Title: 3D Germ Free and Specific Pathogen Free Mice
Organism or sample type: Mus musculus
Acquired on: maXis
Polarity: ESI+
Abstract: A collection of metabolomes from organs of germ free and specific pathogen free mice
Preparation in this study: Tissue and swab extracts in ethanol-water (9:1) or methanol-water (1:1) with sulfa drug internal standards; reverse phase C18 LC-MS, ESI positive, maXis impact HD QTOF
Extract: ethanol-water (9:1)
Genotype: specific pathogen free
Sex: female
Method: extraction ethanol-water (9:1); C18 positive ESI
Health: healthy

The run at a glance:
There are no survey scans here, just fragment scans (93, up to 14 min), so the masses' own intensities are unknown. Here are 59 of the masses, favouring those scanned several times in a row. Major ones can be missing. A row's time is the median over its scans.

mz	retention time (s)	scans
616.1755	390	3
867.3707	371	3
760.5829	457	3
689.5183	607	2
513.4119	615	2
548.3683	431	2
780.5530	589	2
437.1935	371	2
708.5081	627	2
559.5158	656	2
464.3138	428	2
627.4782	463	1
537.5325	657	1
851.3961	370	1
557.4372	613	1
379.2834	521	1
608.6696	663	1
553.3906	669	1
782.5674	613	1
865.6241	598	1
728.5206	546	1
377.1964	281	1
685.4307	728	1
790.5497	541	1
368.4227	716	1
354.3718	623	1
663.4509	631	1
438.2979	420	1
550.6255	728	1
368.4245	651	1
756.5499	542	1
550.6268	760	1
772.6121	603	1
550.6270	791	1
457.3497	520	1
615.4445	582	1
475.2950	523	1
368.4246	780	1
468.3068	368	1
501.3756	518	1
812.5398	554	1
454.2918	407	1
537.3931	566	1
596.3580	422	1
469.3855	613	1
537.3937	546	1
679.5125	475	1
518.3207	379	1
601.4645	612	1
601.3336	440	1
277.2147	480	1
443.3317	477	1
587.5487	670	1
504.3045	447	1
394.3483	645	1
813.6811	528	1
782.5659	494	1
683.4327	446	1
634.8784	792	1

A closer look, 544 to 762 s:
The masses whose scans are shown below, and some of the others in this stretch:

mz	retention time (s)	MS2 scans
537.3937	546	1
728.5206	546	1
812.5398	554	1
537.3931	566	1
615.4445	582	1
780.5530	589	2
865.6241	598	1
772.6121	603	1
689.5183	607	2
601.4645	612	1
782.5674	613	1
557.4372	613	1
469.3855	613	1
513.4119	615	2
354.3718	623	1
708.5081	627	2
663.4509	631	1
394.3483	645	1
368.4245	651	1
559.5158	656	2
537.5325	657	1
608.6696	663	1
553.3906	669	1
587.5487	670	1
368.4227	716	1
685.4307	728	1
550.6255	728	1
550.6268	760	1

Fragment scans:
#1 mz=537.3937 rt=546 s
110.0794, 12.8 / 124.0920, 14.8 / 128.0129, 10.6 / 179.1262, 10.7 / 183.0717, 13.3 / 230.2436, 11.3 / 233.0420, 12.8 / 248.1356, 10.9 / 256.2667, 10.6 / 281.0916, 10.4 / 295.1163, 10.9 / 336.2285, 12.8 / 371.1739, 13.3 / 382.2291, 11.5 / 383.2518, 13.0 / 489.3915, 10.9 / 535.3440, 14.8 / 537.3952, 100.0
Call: Ion formula probably C35H53O4+. This scan alone may not settle the call. Some main peaks are unassigned, so the spectrum may be mixed.

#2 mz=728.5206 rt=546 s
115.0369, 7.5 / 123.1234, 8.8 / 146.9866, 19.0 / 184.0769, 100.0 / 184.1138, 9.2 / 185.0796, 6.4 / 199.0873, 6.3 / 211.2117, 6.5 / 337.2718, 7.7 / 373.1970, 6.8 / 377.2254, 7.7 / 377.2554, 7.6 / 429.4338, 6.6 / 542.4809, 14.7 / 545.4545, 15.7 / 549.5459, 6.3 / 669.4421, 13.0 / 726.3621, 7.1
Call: Ion formula probably C40H75NO8P+.

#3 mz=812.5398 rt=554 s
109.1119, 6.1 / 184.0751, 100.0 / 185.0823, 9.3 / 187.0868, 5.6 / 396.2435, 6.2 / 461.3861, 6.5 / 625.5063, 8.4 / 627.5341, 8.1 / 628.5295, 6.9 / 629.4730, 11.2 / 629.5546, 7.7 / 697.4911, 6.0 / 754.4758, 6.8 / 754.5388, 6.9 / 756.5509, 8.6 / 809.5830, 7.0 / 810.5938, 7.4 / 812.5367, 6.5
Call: Ion formula probably C44H79NO10P+. Estimated probability 0.58.
Annotated peaks: 184.0751 C12H10NO+ | 627.5341 C41H71O4+ (loss of C3H8NO6P) | 628.5295 C40H70NO4+ (loss of C4H9O6P) | 754.5388 C42H77NO8P+ (loss of C2H2O2) | 756.5509 C42H79NO8P+ (loss of C2O2) | 812.5367 precursor

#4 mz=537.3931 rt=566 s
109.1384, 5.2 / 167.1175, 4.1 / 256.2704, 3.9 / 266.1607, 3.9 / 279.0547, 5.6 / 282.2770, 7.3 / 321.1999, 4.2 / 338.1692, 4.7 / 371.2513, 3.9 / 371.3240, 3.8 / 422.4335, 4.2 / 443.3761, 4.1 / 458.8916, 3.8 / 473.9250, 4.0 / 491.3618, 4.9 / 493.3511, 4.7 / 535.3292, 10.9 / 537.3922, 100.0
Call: Ion formula probably C35H53O4+. This scan alone may not settle the call.

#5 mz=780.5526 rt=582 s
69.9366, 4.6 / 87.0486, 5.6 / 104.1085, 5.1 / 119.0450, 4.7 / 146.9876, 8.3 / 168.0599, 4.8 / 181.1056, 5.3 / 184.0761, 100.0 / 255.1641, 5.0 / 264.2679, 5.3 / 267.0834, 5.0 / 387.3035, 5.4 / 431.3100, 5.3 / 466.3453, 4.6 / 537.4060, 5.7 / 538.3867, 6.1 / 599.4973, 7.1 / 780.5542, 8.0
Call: Probably PC 36:5, C44H78NO8P, as [M+H]+. Estimated probability 0.88.
Annotated peaks: 184.0761 C12H10NO+ | 264.2679 C18H34N+ | 466.3453 C27H49NO3P+ | 537.4060 C32H58O4P+ | 538.3867 C27H57NO7P+ | 780.5542 precursor

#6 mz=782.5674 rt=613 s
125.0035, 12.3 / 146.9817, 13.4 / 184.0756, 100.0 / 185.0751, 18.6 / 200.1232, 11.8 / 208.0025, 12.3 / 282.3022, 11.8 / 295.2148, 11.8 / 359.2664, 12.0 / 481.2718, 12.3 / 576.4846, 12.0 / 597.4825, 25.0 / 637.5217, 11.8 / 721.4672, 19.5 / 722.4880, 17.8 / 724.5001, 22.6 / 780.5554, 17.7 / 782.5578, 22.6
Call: C44H81NO8P+; most likely C44H80NO8P as [M+H]+. No structure assigned. Estimated probability 0.83. Likely class: Glycerophospholipids.
Annotated peaks: 184.0756 C12H10NO+ | 295.2148 C17H29NO3+• | 481.2718 C26H42O6P+ | 597.4825 C32H70O7P+ (loss of C12H11NO) | 637.5217 C42H69O4+ | 722.4880 C41H71O8P+• | 724.5001 C41H73O8P+•

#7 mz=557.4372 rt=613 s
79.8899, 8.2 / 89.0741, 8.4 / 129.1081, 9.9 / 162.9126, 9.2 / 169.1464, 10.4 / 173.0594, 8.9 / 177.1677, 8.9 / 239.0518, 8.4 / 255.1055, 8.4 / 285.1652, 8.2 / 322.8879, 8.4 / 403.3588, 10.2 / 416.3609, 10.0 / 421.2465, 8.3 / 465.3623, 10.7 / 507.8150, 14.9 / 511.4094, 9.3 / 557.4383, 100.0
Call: Ion formula probably C30H62NaO7+. This ion alone may not settle the call.

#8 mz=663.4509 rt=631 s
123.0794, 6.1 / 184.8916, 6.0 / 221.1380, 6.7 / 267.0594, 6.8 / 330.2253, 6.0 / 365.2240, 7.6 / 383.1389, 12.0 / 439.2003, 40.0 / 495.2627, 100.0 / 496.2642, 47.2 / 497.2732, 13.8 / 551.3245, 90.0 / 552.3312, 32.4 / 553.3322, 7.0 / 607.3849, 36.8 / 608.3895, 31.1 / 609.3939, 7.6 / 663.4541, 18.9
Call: The ion is C42H64O4P+. This scan alone may not settle the call.

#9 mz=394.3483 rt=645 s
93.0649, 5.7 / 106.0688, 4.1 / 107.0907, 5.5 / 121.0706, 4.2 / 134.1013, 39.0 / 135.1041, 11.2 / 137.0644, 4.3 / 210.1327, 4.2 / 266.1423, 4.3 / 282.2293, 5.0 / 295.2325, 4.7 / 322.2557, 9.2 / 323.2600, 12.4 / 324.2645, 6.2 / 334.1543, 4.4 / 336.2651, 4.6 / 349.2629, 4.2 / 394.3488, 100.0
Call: Ion formula probably C28H44N+. This scan alone may not settle the call.

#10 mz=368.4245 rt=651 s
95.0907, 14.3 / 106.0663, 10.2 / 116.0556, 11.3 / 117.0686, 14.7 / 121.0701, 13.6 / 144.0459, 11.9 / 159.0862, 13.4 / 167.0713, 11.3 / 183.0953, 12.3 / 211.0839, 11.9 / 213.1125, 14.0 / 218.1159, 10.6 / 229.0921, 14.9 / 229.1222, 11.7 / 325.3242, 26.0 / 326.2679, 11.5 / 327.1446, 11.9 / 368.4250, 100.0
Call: Ion formula probably C25H54N+. Some main peaks are unassigned, so the spectrum may be mixed.

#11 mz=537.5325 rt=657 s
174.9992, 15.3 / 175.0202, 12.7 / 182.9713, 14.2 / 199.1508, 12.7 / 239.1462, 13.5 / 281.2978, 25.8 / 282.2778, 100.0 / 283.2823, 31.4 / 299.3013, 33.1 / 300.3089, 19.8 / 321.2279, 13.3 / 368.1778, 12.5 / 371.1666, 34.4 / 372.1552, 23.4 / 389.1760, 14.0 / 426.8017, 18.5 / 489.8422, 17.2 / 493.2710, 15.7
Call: Ion formula probably C34H69N2O2+. This scan alone may not settle the call. Some main peaks are unassigned, so the spectrum may be mixed.

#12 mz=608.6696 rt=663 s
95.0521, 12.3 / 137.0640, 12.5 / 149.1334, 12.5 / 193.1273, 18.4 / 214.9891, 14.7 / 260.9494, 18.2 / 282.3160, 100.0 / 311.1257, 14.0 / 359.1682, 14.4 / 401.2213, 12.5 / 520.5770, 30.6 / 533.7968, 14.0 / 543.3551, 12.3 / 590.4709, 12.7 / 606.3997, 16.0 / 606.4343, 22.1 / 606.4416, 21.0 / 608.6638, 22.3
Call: Ion formula probably C41H86NO+. Some main peaks are unassigned, so the spectrum may be mixed.

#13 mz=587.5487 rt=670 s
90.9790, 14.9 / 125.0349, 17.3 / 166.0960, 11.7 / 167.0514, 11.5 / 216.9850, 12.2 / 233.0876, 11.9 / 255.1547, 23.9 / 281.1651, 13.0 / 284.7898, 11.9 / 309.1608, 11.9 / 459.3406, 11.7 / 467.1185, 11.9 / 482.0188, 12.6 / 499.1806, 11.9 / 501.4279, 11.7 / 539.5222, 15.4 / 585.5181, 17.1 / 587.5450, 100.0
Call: Ion formula probably C36H72N2NaO2+. This ion alone may not settle the call. Some main peaks are unassigned, so the spectrum may be mixed.

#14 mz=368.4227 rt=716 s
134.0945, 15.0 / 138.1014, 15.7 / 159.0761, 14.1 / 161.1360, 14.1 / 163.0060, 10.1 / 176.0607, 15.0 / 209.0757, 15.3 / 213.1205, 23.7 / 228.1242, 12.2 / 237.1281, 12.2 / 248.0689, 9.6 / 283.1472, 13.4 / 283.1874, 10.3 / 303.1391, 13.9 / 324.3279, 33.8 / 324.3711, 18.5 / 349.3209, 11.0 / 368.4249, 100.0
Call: Ion formula probably C25H54N+. This scan alone may not settle the call. Some main peaks are unassigned, so the spectrum may be mixed.

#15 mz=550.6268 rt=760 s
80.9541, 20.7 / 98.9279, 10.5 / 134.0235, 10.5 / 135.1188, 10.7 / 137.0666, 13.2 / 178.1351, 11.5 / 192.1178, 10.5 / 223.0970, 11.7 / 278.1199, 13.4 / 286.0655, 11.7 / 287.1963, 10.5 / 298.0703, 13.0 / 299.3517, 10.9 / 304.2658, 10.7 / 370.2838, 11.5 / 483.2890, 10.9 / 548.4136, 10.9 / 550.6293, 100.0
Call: Ion formula probably C38H80N+. Some main peaks are unassigned, so the spectrum may be mixed.

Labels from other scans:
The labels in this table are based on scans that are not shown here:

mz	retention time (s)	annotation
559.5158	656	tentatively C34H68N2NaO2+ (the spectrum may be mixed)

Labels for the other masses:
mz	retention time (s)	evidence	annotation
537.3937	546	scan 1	tentatively C35H53O4+ (the spectrum may be mixed)
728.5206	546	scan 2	tentatively C40H75NO8P+
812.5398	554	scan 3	tentatively C44H79NO10P+
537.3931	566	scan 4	tentatively C35H53O4+
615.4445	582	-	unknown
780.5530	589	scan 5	likely PC 36:5, C44H78NO8P [M+H]+
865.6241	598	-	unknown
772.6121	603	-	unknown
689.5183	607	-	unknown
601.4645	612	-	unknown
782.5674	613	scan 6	probably C44H80NO8P [M+H]+
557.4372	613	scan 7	tentatively C30H62NaO7+
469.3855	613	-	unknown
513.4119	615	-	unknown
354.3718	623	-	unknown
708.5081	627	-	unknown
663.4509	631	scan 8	probably C42H64O4P+
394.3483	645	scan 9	tentatively C28H44N+
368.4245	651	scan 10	tentatively C25H54N+ (the spectrum may be mixed)
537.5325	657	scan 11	tentatively C34H69N2O2+ (the spectrum may be mixed)
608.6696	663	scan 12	tentatively C41H86NO+ (the spectrum may be mixed)
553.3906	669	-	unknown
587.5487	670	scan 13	tentatively C36H72N2NaO2+ (the spectrum may be mixed)
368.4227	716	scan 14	tentatively C25H54N+ (the spectrum may be mixed)
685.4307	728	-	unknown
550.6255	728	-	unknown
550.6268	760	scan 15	tentatively C38H80N+ (the spectrum may be mixed)